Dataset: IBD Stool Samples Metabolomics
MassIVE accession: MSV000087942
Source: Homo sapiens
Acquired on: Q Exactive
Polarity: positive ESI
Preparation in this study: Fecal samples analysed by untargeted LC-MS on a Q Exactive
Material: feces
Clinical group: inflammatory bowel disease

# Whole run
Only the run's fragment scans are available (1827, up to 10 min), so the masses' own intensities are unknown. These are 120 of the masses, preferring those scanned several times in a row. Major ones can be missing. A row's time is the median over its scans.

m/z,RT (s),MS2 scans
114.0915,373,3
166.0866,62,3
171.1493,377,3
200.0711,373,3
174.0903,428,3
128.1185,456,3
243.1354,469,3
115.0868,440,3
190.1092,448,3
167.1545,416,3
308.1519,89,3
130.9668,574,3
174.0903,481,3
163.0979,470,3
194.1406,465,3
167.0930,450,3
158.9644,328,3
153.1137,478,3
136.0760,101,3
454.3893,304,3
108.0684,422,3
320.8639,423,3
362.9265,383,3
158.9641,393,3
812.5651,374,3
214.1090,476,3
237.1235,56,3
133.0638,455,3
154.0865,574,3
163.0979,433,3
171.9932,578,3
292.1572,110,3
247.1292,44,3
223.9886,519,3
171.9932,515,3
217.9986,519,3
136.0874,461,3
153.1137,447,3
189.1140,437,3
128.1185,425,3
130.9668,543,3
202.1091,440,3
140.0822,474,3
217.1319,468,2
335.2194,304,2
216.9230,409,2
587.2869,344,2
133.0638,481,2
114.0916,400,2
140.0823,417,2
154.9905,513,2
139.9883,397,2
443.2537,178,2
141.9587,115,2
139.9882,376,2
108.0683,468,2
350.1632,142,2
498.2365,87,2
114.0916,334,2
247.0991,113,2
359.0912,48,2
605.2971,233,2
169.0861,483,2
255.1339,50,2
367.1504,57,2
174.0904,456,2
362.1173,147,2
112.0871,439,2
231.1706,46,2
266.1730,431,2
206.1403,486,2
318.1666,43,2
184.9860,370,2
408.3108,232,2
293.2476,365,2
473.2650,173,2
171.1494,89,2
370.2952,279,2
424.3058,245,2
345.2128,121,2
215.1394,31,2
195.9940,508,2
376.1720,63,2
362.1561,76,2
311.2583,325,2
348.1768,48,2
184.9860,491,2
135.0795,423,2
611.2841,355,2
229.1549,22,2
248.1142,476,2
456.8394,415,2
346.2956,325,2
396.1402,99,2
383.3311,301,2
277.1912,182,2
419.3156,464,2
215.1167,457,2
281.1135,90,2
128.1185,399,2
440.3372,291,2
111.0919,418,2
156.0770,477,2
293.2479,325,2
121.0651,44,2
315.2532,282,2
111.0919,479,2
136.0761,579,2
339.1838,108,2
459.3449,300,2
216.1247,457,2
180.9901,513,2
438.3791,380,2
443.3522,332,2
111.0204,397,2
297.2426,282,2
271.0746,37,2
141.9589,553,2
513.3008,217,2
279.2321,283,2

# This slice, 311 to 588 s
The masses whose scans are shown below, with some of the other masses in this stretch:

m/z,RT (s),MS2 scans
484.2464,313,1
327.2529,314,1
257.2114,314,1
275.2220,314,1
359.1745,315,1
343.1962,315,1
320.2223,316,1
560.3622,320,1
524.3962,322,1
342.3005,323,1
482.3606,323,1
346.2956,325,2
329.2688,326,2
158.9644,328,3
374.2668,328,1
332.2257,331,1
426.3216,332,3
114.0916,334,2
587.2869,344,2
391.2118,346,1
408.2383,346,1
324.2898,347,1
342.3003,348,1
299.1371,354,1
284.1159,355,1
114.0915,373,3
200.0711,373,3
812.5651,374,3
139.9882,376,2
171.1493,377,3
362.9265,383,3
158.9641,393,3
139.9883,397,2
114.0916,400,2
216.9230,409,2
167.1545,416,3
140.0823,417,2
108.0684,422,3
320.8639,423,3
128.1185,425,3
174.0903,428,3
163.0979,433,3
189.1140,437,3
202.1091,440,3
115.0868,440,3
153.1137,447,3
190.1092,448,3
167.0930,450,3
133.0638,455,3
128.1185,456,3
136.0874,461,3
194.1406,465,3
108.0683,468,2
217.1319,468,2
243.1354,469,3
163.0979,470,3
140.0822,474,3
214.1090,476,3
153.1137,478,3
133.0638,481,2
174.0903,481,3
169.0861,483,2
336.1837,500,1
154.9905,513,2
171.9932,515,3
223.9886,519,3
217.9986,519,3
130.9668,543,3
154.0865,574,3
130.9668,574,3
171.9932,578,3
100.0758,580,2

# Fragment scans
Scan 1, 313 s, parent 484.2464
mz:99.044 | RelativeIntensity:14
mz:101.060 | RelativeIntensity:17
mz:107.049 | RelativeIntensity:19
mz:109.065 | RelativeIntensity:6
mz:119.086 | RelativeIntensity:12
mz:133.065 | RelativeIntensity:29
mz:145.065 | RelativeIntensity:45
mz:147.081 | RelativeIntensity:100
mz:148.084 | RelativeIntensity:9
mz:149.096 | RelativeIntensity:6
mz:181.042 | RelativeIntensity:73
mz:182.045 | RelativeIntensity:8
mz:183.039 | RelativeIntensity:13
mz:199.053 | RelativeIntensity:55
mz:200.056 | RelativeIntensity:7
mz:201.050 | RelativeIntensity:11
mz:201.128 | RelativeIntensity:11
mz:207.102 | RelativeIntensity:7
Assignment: Small ions: 149.096 C10H13O+, 119.086 C9H11+, 109.065 C7H9O+, 107.049 C7H7O+, 101.060 C5H9O2+, 99.044 C5H7O2+. No formula scored well. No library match.

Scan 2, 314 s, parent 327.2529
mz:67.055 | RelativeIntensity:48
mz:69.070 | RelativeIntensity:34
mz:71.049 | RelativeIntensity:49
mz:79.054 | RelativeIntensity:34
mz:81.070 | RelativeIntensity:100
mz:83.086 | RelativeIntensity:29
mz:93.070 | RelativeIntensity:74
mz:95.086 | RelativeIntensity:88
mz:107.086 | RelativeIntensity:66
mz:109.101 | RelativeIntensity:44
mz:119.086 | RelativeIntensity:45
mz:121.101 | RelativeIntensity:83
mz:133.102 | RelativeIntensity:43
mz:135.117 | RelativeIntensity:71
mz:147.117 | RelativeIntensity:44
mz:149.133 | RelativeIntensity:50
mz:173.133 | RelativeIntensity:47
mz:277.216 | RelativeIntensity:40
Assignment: C19H35O4+; most likely C19H34O4 as [M+H]+. No structure assigned. Likely class: Fatty Acyls.
Assigned peaks: m/z 67.055 C5H7+ | m/z 69.070 C5H9+ | m/z 71.049 C4H7O+ | m/z 79.054 C6H7+ | m/z 81.070 C6H9+ | m/z 83.086 C6H11+ | m/z 93.070 C7H9+ | m/z 95.086 C7H11+ | m/z 107.086 C8H11+ | m/z 109.101 C8H13+ | m/z 119.086 C9H11+ | m/z 121.101 C9H13+ | m/z 133.102 C10H13+ | m/z 135.117 C10H15+ | m/z 147.117 C11H15+ | m/z 149.133 C11H17+ | m/z 173.133 C13H17+ | m/z 277.216 C18H29O2+

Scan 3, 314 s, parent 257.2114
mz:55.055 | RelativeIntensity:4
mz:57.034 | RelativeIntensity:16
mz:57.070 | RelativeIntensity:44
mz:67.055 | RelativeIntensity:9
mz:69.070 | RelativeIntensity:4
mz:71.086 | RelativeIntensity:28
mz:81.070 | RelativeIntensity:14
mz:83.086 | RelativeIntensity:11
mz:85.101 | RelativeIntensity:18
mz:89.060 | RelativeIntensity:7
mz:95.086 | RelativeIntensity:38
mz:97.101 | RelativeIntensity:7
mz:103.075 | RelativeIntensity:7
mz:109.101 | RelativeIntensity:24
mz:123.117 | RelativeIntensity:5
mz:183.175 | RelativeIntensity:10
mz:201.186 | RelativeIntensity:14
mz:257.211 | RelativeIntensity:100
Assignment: Ion formula C15H29O3+; adduct and structure open. Likely class: Glycerolipids.
Assigned peaks: m/z 55.055 C4H7+ | m/z 57.034 C3H5O+ | m/z 57.070 C4H9+ | m/z 67.055 C5H7+ | m/z 69.070 C5H9+ | m/z 71.086 C5H11+ | m/z 81.070 C6H9+ | m/z 83.086 C6H11+ | m/z 85.101 C6H13+ | m/z 95.086 C7H11+ | m/z 97.101 C7H13+ | m/z 103.075 C5H11O2+ | m/z 109.101 C8H13+ | m/z 123.117 C9H15+ | m/z 183.175 C12H23O+ loss of C3H6O2 | m/z 201.186 C12H25O2+ loss of C3H4O | m/z 257.211 precursor

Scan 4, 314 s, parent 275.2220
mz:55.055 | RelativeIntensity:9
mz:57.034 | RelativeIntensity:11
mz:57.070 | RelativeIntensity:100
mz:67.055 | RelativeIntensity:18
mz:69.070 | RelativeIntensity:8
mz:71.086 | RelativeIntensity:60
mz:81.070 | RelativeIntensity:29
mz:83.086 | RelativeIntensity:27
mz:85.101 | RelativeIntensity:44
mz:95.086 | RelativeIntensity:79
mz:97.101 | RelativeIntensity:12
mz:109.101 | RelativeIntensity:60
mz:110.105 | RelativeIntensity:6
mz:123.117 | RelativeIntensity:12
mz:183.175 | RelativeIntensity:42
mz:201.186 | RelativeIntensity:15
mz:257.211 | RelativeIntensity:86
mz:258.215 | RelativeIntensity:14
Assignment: Lipid MG 12:0 (C15H30O4, [M+H]+); chains and positions are not fixed.
Assigned peaks: m/z 55.055 C4H7+ | m/z 57.034 C3H5O+ | m/z 57.070 C4H9+ | m/z 67.055 C5H7+ | m/z 69.070 C5H9+ | m/z 71.086 C5H11+ | m/z 81.070 C6H9+ | m/z 83.086 C6H11+ | m/z 85.101 C6H13+ | m/z 95.086 C7H11+ | m/z 97.101 C7H13+ | m/z 109.101 C8H13+ | m/z 123.117 C9H15+ | m/z 183.175 C12H23O+ loss of C3H8O3 | m/z 201.186 C12H25O2+ loss of C3H6O2 | m/z 257.211 C15H29O3+ loss of H2O

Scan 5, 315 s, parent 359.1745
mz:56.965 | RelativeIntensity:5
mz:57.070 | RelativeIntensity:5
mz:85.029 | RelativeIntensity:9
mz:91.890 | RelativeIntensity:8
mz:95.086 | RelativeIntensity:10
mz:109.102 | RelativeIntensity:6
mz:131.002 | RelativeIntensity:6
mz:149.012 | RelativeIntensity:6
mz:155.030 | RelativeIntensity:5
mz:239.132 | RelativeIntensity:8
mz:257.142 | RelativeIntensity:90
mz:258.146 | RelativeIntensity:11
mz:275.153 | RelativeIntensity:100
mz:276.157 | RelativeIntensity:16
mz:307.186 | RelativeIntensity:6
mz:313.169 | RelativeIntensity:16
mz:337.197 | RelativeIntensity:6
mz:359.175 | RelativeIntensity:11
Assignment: Losses from the precursor: CH2O2 to 313.169. Small ions: 109.102 C8H13+, 95.086 C7H11+, 85.029 C4H5O2+, 57.070 C4H9+. No formula scored well. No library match.

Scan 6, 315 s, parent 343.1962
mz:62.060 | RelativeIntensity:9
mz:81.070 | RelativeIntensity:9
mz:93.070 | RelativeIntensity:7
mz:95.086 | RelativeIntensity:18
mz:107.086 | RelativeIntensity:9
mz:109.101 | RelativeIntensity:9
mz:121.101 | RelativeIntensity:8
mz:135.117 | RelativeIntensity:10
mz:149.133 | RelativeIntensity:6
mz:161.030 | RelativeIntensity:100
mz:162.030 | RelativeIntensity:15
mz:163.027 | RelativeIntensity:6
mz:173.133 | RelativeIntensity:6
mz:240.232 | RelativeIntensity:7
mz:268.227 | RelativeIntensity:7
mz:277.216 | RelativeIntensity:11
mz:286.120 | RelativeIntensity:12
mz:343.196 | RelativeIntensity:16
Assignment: Small ions: 135.117 C10H15+, 121.101 C9H13+, 109.101 C8H13+, 107.086 C8H11+, 95.086 C7H11+, 93.070 C7H9+, 81.070 C6H9+, 62.060 C2H8NO+. No formula scored well. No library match.

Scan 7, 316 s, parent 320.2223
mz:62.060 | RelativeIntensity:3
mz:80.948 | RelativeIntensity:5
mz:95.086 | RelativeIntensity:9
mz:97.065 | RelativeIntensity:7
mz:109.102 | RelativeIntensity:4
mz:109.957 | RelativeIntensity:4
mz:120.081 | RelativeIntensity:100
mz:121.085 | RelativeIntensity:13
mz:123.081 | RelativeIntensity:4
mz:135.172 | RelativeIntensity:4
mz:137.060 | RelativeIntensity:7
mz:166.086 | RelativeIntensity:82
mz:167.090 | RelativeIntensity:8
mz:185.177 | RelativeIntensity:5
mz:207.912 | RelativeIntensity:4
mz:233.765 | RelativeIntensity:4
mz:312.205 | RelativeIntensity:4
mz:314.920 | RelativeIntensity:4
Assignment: Tentative: Phe-C10:0 (C19H29NO3, [M+H]+), CCCCCCCCCC(=O)NC(Cc1ccccc1)C(=O)O, or a close isomer.
Assigned peaks: m/z 95.086 C7H11+ | m/z 109.102 C8H13+ | m/z 120.081 C8H10N+ | m/z 166.086 C9H12NO2+

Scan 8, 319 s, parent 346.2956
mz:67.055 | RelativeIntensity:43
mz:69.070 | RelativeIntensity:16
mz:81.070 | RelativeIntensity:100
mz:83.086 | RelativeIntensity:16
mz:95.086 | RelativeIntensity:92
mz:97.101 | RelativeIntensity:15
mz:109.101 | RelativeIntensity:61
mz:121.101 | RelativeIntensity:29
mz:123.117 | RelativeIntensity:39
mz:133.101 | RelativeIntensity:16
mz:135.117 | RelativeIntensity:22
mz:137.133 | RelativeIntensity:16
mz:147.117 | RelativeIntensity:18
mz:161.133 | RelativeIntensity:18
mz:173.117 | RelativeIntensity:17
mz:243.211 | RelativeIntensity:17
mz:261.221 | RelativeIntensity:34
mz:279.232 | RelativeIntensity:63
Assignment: C19H40NO4+; most likely C19H36O4 as [M+NH4]+. No structure assigned.
Assigned peaks: m/z 67.055 C5H7+ | m/z 69.070 C5H9+ | m/z 81.070 C6H9+ | m/z 83.086 C6H11+ | m/z 95.086 C7H11+ | m/z 97.101 C7H13+ | m/z 109.101 C8H13+ | m/z 121.101 C9H13+ | m/z 123.117 C9H15+ | m/z 133.101 C10H13+ | m/z 135.117 C10H15+ | m/z 137.133 C10H17+ | m/z 147.117 C11H15+ | m/z 161.133 C12H17+ | m/z 173.117 C9H17O3+ | m/z 243.211 C18H27+ | m/z 261.221 C18H29O+ | m/z 279.232 C18H31O2+

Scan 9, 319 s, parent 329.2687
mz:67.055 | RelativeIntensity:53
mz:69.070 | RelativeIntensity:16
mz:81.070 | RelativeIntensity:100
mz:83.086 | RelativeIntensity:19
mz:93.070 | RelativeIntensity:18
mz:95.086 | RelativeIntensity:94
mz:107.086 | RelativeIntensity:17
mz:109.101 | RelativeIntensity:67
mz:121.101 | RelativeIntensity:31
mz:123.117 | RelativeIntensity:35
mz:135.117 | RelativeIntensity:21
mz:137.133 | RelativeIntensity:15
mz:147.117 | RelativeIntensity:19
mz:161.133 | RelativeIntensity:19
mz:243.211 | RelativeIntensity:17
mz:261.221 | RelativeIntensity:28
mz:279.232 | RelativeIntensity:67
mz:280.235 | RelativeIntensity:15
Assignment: Elutes with scan 8, and the two masses fit one molecule, C19H36O4, as [M+NH4]+ there and [M+H]+ here. The ion is then C19H37O4+.
Assigned peaks: m/z 67.055 C5H7+ | m/z 69.070 C5H9+ | m/z 81.070 C6H9+ | m/z 83.086 C6H11+ | m/z 93.070 C7H9+ | m/z 95.086 C7H11+ | m/z 107.086 C8H11+ | m/z 109.101 C8H13+ | m/z 121.101 C9H13+ | m/z 123.117 C9H15+ | m/z 135.117 C10H15+ | m/z 137.133 C10H17+ | m/z 147.117 C11H15+ | m/z 161.133 C12H17+ | m/z 279.232 C18H31O2+

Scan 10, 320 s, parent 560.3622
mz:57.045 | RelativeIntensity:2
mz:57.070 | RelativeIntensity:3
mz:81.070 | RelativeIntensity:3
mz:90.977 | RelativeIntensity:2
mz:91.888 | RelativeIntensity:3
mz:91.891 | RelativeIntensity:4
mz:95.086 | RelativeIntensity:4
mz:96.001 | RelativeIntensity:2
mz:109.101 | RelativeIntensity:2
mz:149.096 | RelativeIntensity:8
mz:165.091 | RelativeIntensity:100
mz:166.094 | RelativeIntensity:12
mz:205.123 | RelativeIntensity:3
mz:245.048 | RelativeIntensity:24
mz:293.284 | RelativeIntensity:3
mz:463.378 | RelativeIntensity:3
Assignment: C29H54NO7S+; most likely C29H50O7S as [M+NH4]+. No structure assigned. Likely class: Prenol lipids.
Assigned peaks: m/z 149.096 C10H13O+ | m/z 165.091 C10H13O2+ | m/z 245.048 C10H13O5S+

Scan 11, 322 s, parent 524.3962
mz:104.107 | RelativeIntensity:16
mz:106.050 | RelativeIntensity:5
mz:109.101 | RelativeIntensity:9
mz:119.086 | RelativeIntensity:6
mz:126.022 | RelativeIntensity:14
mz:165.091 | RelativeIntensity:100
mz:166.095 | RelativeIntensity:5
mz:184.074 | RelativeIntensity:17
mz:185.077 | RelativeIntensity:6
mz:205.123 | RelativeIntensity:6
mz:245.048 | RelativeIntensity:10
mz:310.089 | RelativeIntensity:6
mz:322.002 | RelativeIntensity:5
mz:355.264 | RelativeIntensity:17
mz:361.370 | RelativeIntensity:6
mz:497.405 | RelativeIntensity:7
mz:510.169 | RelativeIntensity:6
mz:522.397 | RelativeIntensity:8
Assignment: Small ions: 119.086 C9H11+, 109.101 C8H13+, 106.050 C3H8NO3+, 104.107 C5H14NO+. Candidate ion formulas, none certain: C30H54NO6+ 0.16. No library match.

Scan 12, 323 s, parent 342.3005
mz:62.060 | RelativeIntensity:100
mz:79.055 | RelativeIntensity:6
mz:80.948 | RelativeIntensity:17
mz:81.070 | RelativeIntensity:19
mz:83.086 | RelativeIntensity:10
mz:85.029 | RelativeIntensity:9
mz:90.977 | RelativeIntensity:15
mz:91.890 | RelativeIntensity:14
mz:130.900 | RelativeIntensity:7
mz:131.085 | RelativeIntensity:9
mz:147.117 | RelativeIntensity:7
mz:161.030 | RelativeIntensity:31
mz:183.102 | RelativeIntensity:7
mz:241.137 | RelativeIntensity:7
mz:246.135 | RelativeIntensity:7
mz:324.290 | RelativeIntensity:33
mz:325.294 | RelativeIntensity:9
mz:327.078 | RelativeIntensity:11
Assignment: Ion formula C20H40NO3+; adduct and structure open.
Assigned peaks: m/z 62.060 C2H8NO+ | m/z 79.055 C6H7+ | m/z 81.070 C6H9+ | m/z 83.086 C6H11+ | m/z 85.029 C4H5O2+ | m/z 131.085 C10H11+ | m/z 147.117 C11H15+ | m/z 183.102 C10H15O3+ | m/z 324.290 C20H38NO2+ loss of H2O

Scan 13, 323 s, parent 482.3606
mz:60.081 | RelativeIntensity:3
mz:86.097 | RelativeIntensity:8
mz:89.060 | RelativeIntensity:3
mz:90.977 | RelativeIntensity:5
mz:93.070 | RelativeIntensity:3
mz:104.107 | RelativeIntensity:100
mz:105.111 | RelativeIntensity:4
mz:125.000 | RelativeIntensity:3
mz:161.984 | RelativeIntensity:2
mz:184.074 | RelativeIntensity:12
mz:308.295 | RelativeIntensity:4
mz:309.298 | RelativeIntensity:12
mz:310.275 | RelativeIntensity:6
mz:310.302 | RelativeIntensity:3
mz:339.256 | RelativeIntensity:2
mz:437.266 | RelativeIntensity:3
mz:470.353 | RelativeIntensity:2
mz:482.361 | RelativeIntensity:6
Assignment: C24H53NO6P+; most likely C24H52NO6P as [M+H]+. No structure assigned.
Assigned peaks: m/z 86.097 C5H12N+ | m/z 104.107 C5H14NO+ | m/z 184.074 C5H15NO4P+ | m/z 482.361 precursor

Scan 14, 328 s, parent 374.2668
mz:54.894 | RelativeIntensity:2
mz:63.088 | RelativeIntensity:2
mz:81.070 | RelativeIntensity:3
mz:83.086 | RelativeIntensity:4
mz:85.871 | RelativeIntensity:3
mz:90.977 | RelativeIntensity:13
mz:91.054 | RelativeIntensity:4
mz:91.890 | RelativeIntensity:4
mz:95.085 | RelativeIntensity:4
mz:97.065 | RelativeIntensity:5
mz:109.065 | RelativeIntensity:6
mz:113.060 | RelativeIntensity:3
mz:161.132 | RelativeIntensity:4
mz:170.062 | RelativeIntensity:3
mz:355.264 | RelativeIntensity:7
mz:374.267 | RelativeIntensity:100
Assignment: Small ions: 161.132 C12H17+, 113.060 C6H9O2+, 109.065 C7H9O+, 97.065 C6H9O+, 95.085 C7H11+, 91.054 C7H7+, 83.086 C6H11+, 81.070 C6H9+. No formula scored well. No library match.

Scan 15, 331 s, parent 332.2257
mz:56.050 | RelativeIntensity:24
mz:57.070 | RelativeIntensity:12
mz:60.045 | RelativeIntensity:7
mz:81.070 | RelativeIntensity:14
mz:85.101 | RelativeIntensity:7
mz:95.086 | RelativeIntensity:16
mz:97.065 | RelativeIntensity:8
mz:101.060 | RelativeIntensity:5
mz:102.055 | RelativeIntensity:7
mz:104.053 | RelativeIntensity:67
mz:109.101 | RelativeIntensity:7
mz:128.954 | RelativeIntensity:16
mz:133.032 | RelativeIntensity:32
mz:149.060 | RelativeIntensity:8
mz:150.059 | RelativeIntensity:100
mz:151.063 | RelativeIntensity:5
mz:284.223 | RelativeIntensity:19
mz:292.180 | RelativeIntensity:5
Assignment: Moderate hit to Met-C12:0, C(CCCC)CCCCCCC(=O)NC(CCSC)C(=O)O; C17H33NO3S as [M+H]+. The formula is firmer than the structure. The spectrum does not place double bonds or branches.
Assigned peaks: m/z 56.050 C3H6N+ | m/z 57.070 C4H9+ | m/z 81.070 C6H9+ | m/z 85.101 C6H13+ | m/z 95.086 C7H11+ | m/z 102.055 C4H8NO2+ | m/z 104.053 C4H10NS+ | m/z 109.101 C8H13+ | m/z 133.032 C5H9O2S+ | m/z 150.059 C5H12NO2S+ | m/z 284.223 C16H30NO3+ loss of CH4S

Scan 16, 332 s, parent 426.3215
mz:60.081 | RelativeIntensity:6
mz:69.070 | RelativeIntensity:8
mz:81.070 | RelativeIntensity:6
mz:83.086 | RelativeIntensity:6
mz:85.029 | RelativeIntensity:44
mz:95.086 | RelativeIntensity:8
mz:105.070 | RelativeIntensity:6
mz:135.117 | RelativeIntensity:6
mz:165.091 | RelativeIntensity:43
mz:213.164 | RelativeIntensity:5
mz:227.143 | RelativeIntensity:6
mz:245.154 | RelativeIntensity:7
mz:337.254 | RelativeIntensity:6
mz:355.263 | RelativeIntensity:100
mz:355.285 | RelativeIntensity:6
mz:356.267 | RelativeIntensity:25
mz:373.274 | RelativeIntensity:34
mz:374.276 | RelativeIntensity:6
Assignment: CAR 17:2;O, C24H43NO5, [M+H]+; acylcarnitine by its class-specific fragments.
Assigned peaks: m/z 60.081 C3H10N+ | m/z 69.070 C5H9+ | m/z 81.070 C6H9+ | m/z 83.086 C6H11+ | m/z 85.029 C4H5O2+ | m/z 95.086 C7H11+ | m/z 105.070 C8H9+ | m/z 135.117 C10H15+ | m/z 165.091 C10H13O2+ | m/z 213.164 C16H21+ | m/z 227.143 C16H19O+ | m/z 337.254 C24H33O+ | m/z 355.263 C24H35O2+ | m/z 355.285 C21H39O4+ loss of C3H5NO | m/z 373.274 C24H37O3+ loss of 2 H2O + NH3

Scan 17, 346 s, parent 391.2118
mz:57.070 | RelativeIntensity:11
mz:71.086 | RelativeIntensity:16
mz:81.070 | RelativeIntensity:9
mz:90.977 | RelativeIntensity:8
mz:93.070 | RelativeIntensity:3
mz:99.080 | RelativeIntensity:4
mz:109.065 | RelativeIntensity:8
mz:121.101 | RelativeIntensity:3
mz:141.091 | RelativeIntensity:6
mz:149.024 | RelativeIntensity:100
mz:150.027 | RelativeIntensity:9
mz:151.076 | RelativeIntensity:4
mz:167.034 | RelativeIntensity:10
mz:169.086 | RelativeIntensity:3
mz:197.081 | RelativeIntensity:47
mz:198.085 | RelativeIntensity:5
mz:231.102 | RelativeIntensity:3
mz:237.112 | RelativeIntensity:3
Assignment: Ion formula C22H31O6+; adduct and structure open. This ion alone may not settle the call.
Assigned peaks: m/z 57.070 C4H9+ | m/z 71.086 C5H11+ | m/z 81.070 C6H9+ | m/z 109.065 C7H9O+ | m/z 141.091 C8H13O2+ | m/z 149.024 C8H5O3+ | m/z 167.034 C8H7O4+ | m/z 197.081 C10H13O4+

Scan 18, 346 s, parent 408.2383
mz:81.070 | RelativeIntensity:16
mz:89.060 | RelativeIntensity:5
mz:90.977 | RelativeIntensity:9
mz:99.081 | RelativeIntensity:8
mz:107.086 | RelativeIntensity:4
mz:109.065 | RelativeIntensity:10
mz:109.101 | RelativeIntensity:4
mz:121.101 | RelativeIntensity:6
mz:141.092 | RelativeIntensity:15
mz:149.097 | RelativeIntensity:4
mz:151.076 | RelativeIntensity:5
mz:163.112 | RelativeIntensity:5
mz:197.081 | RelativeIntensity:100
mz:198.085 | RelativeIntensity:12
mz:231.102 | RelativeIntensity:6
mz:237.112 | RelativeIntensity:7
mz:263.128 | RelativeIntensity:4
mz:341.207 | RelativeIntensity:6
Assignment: C22H34NO6+; most likely C22H30O6 as [M+NH4]+. No structure assigned. Likely class: Prenol lipids.
Assigned peaks: m/z 81.070 C6H9+ | m/z 99.081 C6H11O+ | m/z 107.086 C8H11+ | m/z 109.065 C7H9O+ | m/z 109.101 C8H13+ | m/z 121.101 C9H13+ | m/z 141.092 C8H13O2+ | m/z 149.097 C10H13O+ | m/z 151.076 C9H11O2+ | m/z 163.112 C11H15O+ | m/z 197.081 C10H13O4+ | m/z 231.102 C14H15O3+ | m/z 237.112 C13H17O4+ | m/z 263.128 C15H19O4+

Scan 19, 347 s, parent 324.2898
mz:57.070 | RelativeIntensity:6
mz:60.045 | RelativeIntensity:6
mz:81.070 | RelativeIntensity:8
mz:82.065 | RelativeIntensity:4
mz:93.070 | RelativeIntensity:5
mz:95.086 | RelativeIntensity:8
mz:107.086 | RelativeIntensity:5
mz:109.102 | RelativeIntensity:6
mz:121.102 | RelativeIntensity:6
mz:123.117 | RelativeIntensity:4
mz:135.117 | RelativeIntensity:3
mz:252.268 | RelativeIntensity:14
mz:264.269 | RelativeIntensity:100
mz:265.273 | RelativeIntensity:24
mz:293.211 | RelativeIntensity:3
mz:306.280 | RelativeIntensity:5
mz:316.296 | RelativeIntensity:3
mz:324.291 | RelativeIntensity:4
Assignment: Ion formula C20H38NO2+; adduct and structure open. Likely class: Sphingolipids.
Assigned peaks: m/z 57.070 C4H9+ | m/z 60.045 C2H6NO+ | m/z 81.070 C6H9+ | m/z 82.065 C5H8N+ | m/z 93.070 C7H9+ | m/z 95.086 C7H11+ | m/z 107.086 C8H11+ | m/z 109.102 C8H13+ | m/z 121.102 C9H13+ | m/z 252.268 C17H34N+ loss of C3H4O2 | m/z 264.269 C18H34N+ loss of C2H4O2 | m/z 306.280 C20H36NO+ loss of H2O | m/z 324.291 precursor

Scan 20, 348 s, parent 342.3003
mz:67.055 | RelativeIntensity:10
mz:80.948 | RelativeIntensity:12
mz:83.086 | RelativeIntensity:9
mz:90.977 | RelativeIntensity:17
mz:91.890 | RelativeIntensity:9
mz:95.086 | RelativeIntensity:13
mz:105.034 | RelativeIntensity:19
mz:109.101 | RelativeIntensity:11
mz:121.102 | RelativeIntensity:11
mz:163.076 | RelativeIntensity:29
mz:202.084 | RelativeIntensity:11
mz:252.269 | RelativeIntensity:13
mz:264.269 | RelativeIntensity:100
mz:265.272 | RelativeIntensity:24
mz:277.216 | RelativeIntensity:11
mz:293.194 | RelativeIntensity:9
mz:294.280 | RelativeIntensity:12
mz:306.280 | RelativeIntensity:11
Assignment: Probably Cer 20:1;O2, C20H39NO3, as [M+H]+.
Assigned peaks: m/z 67.055 C5H7+ | m/z 83.086 C6H11+ | m/z 95.086 C7H11+ | m/z 105.034 C7H5O+ | m/z 109.101 C8H13+ | m/z 121.102 C9H13+ | m/z 252.269 C17H34N+ loss of C3H6O3 | m/z 264.269 C18H34N+ loss of C2H6O3 | m/z 294.280 C19H36NO+ loss of CH4O2 | m/z 306.280 C20H36NO+ loss of 2 H2O

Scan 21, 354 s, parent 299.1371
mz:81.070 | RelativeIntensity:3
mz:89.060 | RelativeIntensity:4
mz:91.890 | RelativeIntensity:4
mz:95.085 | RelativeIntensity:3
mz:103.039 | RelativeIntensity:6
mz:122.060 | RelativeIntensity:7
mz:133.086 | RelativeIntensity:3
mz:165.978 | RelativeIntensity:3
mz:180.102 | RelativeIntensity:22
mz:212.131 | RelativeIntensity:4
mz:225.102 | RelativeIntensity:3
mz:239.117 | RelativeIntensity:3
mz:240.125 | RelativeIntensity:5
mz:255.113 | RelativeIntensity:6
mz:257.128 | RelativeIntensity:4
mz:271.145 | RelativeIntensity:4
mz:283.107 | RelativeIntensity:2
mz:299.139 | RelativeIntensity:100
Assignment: Losses from the precursor: C2H4O2 to 239.117. Small ions: 133.086 C6H13O3+, 122.060 C7H8NO+, 103.039 C4H7O3+, 95.085 C7H11+, 89.060 C4H9O2+, 81.070 C6H9+. No formula scored well. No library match.

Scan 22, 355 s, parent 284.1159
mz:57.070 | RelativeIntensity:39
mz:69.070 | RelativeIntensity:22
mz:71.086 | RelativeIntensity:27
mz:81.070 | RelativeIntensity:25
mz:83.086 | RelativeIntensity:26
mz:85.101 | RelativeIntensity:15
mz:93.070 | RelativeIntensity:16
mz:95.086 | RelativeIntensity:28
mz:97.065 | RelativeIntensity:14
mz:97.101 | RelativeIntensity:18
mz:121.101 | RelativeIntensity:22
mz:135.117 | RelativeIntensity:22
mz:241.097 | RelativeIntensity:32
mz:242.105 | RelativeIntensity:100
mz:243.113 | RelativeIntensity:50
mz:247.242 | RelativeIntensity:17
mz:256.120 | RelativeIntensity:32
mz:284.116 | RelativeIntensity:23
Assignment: Losses from the precursor: CO to 256.120, C2H2O to 242.105. Small ions: 135.117 C10H15+, 121.101 C9H13+, 97.101 C7H13+, 97.065 C6H9O+, 95.086 C7H11+, 93.070 C7H9+, 85.101 C6H13+, 83.086 C6H11+, 81.070 C6H9+, 71.086 C5H11+, 69.070 C5H9+, 57.070 C4H9+. Candidate ion formulas, none certain: C13H19ClN3O2+ 0.13. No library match.

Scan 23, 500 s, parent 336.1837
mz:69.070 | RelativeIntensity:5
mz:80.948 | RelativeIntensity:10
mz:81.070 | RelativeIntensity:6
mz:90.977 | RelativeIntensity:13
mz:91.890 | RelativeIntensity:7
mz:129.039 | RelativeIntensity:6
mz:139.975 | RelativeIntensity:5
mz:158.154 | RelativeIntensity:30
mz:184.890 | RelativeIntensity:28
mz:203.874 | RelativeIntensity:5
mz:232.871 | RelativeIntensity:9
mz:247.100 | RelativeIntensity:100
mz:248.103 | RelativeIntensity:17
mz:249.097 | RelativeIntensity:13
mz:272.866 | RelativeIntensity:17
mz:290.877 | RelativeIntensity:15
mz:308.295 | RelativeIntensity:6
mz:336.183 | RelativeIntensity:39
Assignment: Tentatively Hydroxychloroquine, CCN(CCO)CCCC(C)Nc1ccnc2cc(Cl)ccc12 (C18H26ClN3O, [M+H]+). Likely class: Quinolines and derivatives.
Ranked candidates for C18H26ClN3O [M+H]+: Hydroxychloroquine, CCN(CCO)CCCC(C)Nc1ccnc2cc(Cl)ccc12: 0.64 | none of these: 0.36
Assigned peaks: m/z 69.070 C5H9+ | m/z 81.070 C6H9+ | m/z 158.154 C9H20NO+ | m/z 247.100 C14H16ClN2+ loss of C4H11NO | m/z 336.183 precursor

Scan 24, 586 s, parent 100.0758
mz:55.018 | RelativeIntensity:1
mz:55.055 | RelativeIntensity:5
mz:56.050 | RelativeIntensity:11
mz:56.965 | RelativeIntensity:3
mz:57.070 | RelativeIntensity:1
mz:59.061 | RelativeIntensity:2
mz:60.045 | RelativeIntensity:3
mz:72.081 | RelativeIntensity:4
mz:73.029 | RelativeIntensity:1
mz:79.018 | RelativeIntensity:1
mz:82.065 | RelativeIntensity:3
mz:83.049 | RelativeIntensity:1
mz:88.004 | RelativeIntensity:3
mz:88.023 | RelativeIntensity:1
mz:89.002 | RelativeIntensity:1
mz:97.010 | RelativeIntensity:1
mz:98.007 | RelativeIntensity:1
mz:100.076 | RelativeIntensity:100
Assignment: Ion formula C5H10NO+; adduct and structure open.
Assigned peaks: m/z 55.018 C3H3O+ loss of C2H7N | m/z 55.055 C4H7+ loss of CH3NO | m/z 56.050 C3H6N+ loss of C2H4O | m/z 57.070 C4H9+ loss of HNCO | m/z 60.045 C2H6NO+ loss of C3H4 | m/z 72.081 C4H10N+ loss of CO | m/z 82.065 C5H8N+ loss of H2O | m/z 83.049 C5H7O+ loss of NH3 | m/z 100.076 precursor

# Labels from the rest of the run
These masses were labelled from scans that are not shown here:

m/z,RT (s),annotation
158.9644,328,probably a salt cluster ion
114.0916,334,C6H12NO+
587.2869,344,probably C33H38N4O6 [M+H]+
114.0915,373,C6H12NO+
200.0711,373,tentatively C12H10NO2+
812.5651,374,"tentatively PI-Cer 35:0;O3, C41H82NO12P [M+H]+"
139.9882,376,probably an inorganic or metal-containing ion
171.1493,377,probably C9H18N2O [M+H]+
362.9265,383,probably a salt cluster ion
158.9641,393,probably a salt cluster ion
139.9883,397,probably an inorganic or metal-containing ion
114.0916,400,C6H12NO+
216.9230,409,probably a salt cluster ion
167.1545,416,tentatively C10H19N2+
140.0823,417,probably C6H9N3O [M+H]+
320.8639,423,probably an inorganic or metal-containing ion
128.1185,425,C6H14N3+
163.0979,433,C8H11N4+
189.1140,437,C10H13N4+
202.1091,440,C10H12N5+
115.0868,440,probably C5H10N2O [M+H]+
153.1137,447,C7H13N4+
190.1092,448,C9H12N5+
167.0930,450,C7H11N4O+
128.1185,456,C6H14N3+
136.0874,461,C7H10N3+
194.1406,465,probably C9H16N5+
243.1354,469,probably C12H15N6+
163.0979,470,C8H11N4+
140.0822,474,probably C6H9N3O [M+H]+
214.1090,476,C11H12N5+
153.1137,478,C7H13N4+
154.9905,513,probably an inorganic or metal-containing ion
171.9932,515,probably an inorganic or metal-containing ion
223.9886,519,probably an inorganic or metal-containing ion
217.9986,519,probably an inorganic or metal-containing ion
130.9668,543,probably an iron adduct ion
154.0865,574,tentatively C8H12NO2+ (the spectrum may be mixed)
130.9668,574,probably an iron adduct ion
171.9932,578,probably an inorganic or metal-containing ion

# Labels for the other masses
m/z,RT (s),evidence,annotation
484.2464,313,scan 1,unknown
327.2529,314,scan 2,probably C19H34O4 [M+H]+
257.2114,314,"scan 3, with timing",probably [M+H-H2O]+ of the molecule that gives 275.2220 (MG 12:0)
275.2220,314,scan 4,"MG 12:0, C15H30O4 [M+H]+"
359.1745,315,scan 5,unknown
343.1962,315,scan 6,unknown
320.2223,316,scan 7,"tentatively Phe-C10:0 or an isomer, C19H29NO3 [M+H]+"
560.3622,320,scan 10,probably C29H50O7S [M+NH4]+
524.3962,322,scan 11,unknown
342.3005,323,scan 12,C20H40NO3+
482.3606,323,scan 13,probably C24H52NO6P [M+H]+
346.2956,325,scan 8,probably C19H36O4 [M+NH4]+
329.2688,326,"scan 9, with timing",probably [M+H]+ of the molecule that gives 346.2956 (C19H36O4)
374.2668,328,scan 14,unknown
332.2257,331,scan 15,"tentatively Met-C12:0 or an isomer, C17H33NO3S [M+H]+"
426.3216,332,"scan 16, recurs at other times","CAR 17:2;O, C24H43NO5 [M+H]+ (perhaps background, or a peak's tail)"
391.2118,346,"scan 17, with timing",probably [M+H]+ of the molecule that gives 408.2383 (C22H30O6)
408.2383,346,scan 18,probably C22H30O6 [M+NH4]+
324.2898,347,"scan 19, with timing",probably [M+H-H2O]+ of the molecule that gives 342.3003 (likely Cer 20:1;O2)
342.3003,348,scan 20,"likely Cer 20:1;O2, C20H39NO3 [M+H]+"
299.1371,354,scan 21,unknown
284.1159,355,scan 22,unknown
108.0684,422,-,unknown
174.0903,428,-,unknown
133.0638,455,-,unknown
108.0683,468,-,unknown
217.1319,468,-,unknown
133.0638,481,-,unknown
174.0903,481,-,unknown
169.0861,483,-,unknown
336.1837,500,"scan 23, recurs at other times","tentatively Hydroxychloroquine, C18H26ClN3O [M+H]+ (perhaps background, or a peak's tail)"
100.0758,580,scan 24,C5H10NO+

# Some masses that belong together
- At 314 s, 2 masses probably come from one molecule, MG 12:0 (C15H30O4): 275.2220 [M+H]+ and 257.2114 [M+H-H2O]+.
- At 325 s, 2 masses probably come from one molecule, C19H36O4: 346.2956 [M+NH4]+ and 329.2688 [M+H]+.
- At 346 s, 2 masses probably come from one molecule, C22H30O6: 408.2383 [M+NH4]+ and 391.2118 [M+H]+.
- At 348 s, 2 masses probably come from one molecule, likely Cer 20:1;O2 (C20H39NO3): 342.3003 [M+H]+ and 324.2898 [M+H-H2O]+.